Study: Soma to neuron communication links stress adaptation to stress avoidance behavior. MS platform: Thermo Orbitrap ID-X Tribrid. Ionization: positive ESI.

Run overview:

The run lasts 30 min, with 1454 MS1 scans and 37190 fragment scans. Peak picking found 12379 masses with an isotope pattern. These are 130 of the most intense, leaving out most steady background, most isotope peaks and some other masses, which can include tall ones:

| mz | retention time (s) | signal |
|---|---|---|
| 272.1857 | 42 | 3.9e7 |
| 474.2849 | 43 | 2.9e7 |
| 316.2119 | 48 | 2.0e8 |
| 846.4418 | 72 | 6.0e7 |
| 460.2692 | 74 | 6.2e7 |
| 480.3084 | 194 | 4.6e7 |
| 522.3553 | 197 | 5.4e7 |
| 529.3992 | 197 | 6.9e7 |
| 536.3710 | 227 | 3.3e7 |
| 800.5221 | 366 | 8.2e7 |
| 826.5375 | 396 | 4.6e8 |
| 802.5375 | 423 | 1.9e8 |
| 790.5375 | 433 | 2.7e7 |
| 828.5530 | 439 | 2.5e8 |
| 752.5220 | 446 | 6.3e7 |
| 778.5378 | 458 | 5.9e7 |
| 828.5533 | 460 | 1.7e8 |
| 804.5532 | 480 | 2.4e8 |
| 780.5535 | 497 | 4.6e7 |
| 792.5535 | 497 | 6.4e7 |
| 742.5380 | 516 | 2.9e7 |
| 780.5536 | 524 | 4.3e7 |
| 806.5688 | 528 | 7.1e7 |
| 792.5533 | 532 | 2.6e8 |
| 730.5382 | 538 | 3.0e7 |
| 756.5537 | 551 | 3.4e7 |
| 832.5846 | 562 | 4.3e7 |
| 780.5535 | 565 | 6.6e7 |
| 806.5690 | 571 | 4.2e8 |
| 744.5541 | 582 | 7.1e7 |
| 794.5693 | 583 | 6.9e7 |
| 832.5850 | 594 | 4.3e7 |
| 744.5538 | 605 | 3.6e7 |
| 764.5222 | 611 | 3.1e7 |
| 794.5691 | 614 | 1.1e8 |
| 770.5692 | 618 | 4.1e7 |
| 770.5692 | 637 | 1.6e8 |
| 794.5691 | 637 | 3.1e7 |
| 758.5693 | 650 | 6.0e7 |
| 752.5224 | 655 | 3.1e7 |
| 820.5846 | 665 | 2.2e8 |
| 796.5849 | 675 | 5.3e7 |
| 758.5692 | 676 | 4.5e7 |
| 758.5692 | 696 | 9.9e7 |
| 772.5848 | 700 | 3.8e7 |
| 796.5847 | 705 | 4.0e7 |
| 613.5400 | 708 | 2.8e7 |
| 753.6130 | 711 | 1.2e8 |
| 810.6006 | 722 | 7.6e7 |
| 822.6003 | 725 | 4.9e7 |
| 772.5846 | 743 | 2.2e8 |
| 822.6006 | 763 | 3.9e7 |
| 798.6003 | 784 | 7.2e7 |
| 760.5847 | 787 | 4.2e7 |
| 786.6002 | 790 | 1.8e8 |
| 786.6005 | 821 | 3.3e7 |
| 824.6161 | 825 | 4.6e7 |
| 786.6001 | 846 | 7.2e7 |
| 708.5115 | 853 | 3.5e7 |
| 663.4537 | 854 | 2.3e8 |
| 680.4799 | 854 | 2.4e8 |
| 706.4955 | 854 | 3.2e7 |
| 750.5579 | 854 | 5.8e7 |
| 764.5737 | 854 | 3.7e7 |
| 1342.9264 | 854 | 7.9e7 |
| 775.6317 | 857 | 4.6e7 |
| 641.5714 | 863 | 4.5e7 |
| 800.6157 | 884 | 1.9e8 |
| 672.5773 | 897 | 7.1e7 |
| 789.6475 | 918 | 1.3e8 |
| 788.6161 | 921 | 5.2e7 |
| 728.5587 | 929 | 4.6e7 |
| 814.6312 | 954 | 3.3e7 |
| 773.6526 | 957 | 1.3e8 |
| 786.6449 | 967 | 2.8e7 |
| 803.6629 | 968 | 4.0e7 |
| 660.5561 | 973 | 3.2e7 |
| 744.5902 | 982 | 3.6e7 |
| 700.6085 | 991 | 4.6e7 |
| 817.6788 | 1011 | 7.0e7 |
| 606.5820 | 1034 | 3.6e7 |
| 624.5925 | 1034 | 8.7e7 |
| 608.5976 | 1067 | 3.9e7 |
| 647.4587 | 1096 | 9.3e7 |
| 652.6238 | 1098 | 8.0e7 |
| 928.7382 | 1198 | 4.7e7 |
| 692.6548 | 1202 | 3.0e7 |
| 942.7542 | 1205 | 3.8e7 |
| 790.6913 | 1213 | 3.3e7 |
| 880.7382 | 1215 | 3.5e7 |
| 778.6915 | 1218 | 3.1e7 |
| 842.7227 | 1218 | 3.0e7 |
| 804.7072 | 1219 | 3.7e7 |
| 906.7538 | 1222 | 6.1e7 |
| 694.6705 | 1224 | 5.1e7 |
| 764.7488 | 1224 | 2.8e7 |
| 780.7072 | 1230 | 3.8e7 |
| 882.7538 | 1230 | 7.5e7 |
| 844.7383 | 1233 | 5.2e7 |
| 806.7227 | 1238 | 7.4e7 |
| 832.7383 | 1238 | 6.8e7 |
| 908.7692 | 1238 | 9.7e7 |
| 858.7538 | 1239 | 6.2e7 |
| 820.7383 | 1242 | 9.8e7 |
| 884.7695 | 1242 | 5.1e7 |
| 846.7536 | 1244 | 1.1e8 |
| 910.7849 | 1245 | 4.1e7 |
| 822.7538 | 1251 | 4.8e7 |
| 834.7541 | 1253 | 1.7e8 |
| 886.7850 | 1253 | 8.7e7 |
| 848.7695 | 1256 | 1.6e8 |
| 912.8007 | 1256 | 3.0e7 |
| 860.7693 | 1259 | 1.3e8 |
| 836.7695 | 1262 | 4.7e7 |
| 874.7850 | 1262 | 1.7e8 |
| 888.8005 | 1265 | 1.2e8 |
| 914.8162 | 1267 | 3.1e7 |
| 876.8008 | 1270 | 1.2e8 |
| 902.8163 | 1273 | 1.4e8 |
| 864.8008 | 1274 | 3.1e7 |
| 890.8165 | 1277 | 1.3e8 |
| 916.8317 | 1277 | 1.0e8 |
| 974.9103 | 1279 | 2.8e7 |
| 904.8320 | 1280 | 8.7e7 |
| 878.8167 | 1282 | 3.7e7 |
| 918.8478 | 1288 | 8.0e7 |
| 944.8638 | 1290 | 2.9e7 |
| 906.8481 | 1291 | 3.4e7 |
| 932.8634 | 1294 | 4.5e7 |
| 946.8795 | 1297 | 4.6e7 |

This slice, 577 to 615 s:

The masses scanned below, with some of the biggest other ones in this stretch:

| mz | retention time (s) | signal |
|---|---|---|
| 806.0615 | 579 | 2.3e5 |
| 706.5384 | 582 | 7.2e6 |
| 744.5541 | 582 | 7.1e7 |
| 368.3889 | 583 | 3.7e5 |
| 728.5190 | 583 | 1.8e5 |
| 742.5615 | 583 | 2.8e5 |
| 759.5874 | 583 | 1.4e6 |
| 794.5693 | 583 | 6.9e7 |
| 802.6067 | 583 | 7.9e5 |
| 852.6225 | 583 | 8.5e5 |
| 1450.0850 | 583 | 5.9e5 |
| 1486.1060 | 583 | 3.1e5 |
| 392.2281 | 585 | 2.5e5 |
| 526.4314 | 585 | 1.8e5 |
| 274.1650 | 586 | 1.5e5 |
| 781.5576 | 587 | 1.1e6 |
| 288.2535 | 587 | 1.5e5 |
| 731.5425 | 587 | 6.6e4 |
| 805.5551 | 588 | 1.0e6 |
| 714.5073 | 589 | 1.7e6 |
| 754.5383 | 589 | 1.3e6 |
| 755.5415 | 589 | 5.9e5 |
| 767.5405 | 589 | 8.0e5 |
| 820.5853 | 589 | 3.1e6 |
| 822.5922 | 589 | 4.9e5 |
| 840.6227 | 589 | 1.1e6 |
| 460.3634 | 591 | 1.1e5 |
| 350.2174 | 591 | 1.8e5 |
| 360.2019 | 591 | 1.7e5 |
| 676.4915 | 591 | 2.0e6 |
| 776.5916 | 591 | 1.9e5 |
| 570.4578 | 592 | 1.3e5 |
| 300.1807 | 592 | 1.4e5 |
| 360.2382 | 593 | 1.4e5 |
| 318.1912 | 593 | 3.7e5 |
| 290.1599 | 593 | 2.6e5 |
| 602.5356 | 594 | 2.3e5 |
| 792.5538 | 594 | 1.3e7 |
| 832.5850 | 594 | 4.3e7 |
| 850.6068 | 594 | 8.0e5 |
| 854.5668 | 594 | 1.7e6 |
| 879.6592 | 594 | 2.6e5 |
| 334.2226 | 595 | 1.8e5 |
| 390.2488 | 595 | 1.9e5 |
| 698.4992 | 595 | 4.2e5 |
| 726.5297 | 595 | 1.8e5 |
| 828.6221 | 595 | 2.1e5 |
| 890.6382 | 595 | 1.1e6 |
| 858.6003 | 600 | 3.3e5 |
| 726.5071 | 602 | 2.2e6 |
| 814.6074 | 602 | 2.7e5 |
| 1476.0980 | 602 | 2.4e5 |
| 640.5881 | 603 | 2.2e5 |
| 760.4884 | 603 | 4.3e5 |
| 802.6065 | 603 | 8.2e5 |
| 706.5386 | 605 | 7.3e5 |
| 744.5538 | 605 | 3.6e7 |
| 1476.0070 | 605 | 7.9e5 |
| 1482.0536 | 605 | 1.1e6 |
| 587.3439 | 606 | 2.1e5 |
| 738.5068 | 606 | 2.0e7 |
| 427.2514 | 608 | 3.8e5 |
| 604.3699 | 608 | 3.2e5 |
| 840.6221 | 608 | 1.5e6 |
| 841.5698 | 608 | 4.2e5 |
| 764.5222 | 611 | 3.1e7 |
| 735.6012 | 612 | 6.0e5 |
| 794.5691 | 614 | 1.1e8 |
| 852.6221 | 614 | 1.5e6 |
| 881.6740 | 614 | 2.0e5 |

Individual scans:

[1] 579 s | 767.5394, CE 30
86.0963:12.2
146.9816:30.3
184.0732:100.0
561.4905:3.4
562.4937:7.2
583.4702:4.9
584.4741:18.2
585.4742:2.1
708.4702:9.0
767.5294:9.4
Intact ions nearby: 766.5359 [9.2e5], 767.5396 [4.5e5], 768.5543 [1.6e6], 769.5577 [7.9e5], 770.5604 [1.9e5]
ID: Ion formula C41H78NNaO8P+; adduct and structure open. Class: Glycerophospholipids. What was isolated is the M+1 isotope of that ion.

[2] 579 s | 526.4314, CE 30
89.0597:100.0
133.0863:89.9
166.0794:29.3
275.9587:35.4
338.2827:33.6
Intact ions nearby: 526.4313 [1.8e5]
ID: Ion formula probably C27H60NO8+.

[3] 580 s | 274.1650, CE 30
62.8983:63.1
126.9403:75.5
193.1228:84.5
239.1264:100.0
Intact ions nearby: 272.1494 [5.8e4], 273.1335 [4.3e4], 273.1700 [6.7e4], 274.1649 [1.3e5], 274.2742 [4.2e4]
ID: Precursor loses H2O + NH3 to 239.1264. Ion formula probably C13H24NO5+. A better scan would help confirm this.

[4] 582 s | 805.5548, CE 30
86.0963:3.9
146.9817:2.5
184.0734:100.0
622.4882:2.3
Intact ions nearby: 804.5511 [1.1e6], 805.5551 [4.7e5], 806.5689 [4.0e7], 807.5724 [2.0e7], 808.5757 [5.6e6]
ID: Tentatively the lipid PC 38:7 (C46H78NO8P, [M+H]+). What was isolated is the M+1 isotope of that ion.

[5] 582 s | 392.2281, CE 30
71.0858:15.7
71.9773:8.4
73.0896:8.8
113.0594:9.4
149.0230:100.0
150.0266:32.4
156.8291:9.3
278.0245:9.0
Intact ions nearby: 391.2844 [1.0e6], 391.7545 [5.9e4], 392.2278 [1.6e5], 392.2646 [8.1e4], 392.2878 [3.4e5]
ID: Ion formula probably C18H34NO8+. This spectrum alone may not be enough to confirm it. The spectrum may be mixed.

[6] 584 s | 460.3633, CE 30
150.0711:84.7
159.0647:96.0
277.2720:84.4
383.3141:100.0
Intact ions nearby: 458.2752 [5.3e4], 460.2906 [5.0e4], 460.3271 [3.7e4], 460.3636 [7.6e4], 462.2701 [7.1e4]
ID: Ion formula probably C25H50NO6+. The spectrum may be mixed.

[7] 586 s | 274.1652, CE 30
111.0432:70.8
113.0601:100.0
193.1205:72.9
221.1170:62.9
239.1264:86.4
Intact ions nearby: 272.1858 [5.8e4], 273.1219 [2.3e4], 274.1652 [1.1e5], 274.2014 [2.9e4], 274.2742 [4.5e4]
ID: Ion formula C13H24NO5+; adduct and structure open. A better scan would help confirm this.

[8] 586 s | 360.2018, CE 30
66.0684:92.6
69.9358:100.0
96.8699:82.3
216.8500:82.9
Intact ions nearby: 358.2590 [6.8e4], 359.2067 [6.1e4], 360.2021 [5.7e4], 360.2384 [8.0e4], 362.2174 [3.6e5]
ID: Ion formula probably C17H30NO7+. Another ion of the same compound would help confirm this. Much of the strong signal is not assigned to this ion. The spectrum may be mixed.

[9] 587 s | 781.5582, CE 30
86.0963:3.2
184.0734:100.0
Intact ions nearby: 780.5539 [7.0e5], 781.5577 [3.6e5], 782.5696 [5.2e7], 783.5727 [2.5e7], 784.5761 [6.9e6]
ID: [M+H]+ of PC 36:5, C44H78NO8P. What was isolated is the M+1 isotope of that ion.

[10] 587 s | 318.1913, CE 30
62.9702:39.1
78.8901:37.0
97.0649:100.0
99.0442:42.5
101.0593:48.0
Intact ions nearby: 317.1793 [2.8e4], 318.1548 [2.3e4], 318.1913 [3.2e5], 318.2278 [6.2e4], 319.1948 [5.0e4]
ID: Ion formula probably C15H28NO6+. A better scan would help confirm this.
Ranked candidates for C15H24O6 [M+NH4]+:
7% CC=COC1C(C2COC(C)(C)O2)OC2OC(C)(C)OC21
5% C=CC(=O)OCCOCC(C)(C)COCCOC(=O)C=C
3% C=CCOC1C(C2COC(C)(C)O2)OC2OC(C)(C)OC21
85% something else

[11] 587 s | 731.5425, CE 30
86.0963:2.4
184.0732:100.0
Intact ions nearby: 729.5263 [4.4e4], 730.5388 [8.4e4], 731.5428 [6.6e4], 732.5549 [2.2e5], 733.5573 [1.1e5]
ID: Probably PC 32:2, C40H76NO8P, as [M+H]+. What was isolated is the M+1 isotope of that ion.

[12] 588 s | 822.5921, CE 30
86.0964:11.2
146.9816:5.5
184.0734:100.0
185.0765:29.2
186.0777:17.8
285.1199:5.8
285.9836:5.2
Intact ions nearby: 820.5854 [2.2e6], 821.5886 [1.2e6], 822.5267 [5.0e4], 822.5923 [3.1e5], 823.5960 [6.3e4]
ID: Ion formula probably C47H83NO8P+.

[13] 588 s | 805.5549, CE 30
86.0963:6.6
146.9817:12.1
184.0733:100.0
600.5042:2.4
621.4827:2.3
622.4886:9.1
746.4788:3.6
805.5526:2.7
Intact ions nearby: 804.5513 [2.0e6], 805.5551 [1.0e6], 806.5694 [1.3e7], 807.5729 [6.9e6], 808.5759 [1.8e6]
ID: Ion formula C44H80NNaO8P+; adduct and structure open. Class: Glycerophospholipids. What was isolated is the M+1 isotope of that ion.

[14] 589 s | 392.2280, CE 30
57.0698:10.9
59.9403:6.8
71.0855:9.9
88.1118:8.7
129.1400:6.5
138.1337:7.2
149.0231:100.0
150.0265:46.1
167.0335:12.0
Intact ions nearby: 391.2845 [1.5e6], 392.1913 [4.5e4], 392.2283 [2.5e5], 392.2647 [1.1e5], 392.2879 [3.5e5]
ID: Ion formula probably C18H34NO8+. Another ion of the same compound would help confirm this. The spectrum may be mixed.

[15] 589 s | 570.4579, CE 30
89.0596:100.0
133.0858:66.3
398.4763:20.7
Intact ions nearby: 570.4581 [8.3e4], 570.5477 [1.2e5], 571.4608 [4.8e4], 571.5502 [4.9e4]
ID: Ion C29H64NO9+, likely [M+NH4]+ of C29H60O9; structure open. Class: Organooxygen compounds. A better scan would help confirm this. The spectrum may be mixed.
Ranked candidates for C29H60O9 [M+NH4]+:
19% CCCCCCCCCCCCCOCCOCCOCCOCCOCCOCCOCCOCCO
3% CCCCCCCCCCCCOCC(C)OCCOCCOCCOCCOCCOCCOCCO
3% CC(C)CCCCCCCCCCOCCOCCOCCOCCOCCOCCOCCOCCO
75% something else

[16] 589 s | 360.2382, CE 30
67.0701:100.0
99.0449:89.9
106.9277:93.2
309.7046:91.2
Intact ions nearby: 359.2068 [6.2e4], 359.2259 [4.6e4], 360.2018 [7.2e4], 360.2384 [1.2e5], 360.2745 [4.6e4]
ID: Ion formula probably C18H34NO6+. Another ion of the same compound would help confirm this. Much of the strong signal is not assigned to this ion.

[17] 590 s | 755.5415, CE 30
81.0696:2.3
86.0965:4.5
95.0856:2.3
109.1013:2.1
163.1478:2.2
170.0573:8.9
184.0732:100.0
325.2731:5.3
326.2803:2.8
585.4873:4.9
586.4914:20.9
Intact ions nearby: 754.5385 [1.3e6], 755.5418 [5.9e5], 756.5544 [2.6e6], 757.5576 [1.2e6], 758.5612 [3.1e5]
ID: [M+H]+ of C42H76NO8P; a weak lead is CCCCCC=CCC=CCC=CCC=CCCCC(=O)OCC(COP(=O)(O)OCCN(C)C)OC(=O)CCCCCCCCCCCCCC or something close to it. Class: Glycerophospholipids. What was isolated is the M+1 isotope of that ion.

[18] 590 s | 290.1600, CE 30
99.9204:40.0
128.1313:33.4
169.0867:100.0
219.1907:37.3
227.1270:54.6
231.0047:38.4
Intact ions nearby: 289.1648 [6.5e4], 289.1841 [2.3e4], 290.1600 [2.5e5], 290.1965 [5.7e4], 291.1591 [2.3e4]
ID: Ion formula C13H24NO6+; adduct and structure open. A better scan would help confirm this.

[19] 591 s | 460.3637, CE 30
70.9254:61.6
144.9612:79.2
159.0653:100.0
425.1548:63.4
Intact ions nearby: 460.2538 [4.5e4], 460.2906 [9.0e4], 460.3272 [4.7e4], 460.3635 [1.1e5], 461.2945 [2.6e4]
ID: Ion formula C25H50NO6+; adduct and structure open. A better scan would help confirm this. Much of the strong signal is not assigned to this ion. The spectrum may be mixed.

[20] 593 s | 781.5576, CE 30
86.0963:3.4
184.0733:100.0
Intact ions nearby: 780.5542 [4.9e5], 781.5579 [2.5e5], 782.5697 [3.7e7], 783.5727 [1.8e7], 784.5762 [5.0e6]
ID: Probably PC 36:5, C44H78NO8P, as [M+H]+. What was isolated is the M+1 isotope of that ion.

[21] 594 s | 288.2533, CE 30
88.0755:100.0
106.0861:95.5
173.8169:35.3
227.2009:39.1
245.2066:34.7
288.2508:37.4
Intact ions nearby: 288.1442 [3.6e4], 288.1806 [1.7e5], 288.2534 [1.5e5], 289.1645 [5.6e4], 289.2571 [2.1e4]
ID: [M+H]+ of C16H33NO3; a weak lead is Lauryl diethanolamide, CCCCCCCCCCCC(=O)N(CCO)CCO or something close to it. The spectrum may be mixed.
Ranked candidates for C16H33NO3 [M+H]+:
32% Lauryl diethanolamide, CCCCCCCCCCCC(=O)N(CCO)CCO
68% something else

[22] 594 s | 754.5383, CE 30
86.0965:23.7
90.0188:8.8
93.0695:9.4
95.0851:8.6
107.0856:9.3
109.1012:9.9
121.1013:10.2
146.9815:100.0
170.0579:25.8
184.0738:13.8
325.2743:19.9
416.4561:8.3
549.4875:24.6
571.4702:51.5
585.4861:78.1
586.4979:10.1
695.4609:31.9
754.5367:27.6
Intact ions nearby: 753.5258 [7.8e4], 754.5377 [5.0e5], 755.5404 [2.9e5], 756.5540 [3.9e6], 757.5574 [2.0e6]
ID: Ion formula probably C40H78NNaO8P+. Class: Glycerophospholipids.

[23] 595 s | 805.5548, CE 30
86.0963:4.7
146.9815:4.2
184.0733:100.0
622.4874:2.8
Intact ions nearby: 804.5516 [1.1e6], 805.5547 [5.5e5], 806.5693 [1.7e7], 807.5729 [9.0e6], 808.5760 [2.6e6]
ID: Ion formula C44H80NNaO8P+; adduct and structure open. Class: Glycerophospholipids. What was isolated is the M+1 isotope of that ion.

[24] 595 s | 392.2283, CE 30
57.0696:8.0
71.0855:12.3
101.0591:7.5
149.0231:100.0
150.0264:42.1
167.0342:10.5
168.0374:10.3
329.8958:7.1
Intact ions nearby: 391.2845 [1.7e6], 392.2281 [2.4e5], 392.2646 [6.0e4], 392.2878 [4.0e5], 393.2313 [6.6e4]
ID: Ion formula probably C18H34NO8+. This spectrum alone may not be enough to confirm it. The spectrum may be mixed.

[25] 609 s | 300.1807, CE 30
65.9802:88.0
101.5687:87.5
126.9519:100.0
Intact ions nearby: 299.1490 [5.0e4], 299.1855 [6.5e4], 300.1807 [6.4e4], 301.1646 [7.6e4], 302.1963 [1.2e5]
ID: Ion formula probably C15H26NO5+. A better scan would help confirm this. Much of the strong signal is not assigned to this ion.

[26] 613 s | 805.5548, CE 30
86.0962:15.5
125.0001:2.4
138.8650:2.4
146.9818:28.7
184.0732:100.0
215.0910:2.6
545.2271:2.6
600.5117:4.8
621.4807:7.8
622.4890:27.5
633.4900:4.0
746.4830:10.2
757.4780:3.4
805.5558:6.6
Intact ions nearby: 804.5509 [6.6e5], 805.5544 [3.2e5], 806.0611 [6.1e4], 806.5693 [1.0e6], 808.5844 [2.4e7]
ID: Ion formula C44H80NNaO8P+; adduct and structure open. Class: Glycerophospholipids. What was isolated is the M+1 isotope of that ion.

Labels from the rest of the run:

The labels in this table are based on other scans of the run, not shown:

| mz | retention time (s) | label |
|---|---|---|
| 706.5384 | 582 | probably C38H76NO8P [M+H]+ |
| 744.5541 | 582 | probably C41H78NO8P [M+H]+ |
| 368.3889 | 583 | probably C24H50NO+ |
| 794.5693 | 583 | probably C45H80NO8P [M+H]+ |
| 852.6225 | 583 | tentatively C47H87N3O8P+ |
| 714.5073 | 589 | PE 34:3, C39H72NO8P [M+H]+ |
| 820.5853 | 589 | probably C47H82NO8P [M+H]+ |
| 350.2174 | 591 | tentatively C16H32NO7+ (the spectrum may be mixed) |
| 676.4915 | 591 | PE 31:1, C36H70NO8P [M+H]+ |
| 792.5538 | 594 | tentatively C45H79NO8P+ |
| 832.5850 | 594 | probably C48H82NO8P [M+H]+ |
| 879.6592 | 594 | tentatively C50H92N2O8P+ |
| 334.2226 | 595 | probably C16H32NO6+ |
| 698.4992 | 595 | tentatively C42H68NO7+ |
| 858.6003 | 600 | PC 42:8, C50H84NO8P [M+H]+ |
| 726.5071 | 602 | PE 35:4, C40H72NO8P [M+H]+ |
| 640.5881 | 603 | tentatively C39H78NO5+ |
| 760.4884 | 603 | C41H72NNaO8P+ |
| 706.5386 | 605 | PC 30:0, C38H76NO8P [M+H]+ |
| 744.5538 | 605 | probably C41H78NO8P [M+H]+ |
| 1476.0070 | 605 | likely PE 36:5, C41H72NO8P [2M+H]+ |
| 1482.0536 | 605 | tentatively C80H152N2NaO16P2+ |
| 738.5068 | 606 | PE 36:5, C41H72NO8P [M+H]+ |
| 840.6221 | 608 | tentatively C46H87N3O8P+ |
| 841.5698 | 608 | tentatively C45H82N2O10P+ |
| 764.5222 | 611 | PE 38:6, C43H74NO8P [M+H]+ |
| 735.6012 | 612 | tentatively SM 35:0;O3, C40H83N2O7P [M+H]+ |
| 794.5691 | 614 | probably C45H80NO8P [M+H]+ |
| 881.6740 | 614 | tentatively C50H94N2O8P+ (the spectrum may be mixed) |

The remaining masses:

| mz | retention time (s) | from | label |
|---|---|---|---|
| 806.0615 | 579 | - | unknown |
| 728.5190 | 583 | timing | probably [M+Na]+ of the molecule that gives 706.5384 (C38H76NO8P) |
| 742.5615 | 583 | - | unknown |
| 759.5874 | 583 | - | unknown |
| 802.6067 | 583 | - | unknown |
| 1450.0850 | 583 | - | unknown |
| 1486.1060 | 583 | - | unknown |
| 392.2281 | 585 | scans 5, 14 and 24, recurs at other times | tentatively C18H34NO8+ (the spectrum may be mixed) (perhaps background, or a peak's tail) |
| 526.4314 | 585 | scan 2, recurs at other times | tentatively C27H60NO8+ (perhaps background, or a peak's tail) |
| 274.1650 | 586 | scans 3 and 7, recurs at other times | tentatively C13H24NO5+ (perhaps background, or a peak's tail) |
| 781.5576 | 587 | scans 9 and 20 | perhaps an isotope peak of C44H79NO8P+ |
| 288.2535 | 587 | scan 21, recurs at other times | tentatively Lauryl diethanolamide or an isomer, C16H33NO3 [M+H]+ (the spectrum may be mixed), usually a lab contaminant (perhaps background, or a peak's tail) |
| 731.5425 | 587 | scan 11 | perhaps an isotope peak of C40H77NO8P+ |
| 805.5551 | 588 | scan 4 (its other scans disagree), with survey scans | probably an isotope peak of 804.5514 |
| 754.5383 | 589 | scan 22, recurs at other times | tentatively C40H78NNaO8P+ (perhaps background, or a peak's tail) |
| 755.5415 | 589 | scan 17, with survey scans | probably an isotope peak of 754.5383 |
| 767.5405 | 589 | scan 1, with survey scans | probably an isotope peak of 766.5370 |
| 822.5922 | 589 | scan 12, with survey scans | probably an isotope peak of 820.5853 |
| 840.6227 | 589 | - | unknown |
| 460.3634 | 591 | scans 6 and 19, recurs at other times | tentatively C25H50NO6+ (the spectrum may be mixed) (perhaps background, or a peak's tail) |
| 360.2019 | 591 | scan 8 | tentatively C17H30NO7+ (the spectrum may be mixed) |
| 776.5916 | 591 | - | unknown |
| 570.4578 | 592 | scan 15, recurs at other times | probably C29H60O9 [M+NH4]+ (the spectrum may be mixed) (perhaps background, or a peak's tail) |
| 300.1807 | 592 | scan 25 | tentatively C15H26NO5+ (the spectrum may be mixed) |
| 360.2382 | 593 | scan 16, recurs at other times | tentatively C18H34NO6+ (the spectrum may be mixed) (perhaps background, or a peak's tail) |
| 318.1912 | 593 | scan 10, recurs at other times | tentatively C15H28NO6+ (perhaps background, or a peak's tail) |
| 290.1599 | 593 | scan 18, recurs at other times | probably C13H24NO6+ (perhaps background, or a peak's tail) |
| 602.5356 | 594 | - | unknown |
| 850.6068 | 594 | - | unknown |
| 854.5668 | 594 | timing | probably [M+Na]+ of the molecule that gives 832.5850 (C48H82NO8P) |
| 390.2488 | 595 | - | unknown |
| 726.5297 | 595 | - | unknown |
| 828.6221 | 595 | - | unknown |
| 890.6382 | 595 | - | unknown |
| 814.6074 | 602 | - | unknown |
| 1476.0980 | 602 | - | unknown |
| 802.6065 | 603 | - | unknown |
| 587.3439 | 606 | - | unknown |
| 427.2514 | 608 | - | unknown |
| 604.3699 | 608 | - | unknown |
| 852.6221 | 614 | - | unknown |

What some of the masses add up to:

- At 582 s, 2 masses probably come from one molecule, C38H76NO8P: 706.5384 [M+H]+ and 728.5190 [M+Na]+.
- At 594 s, 2 masses probably come from one molecule, C48H82NO8P: 832.5850 [M+H]+ and 854.5668 [M+Na]+.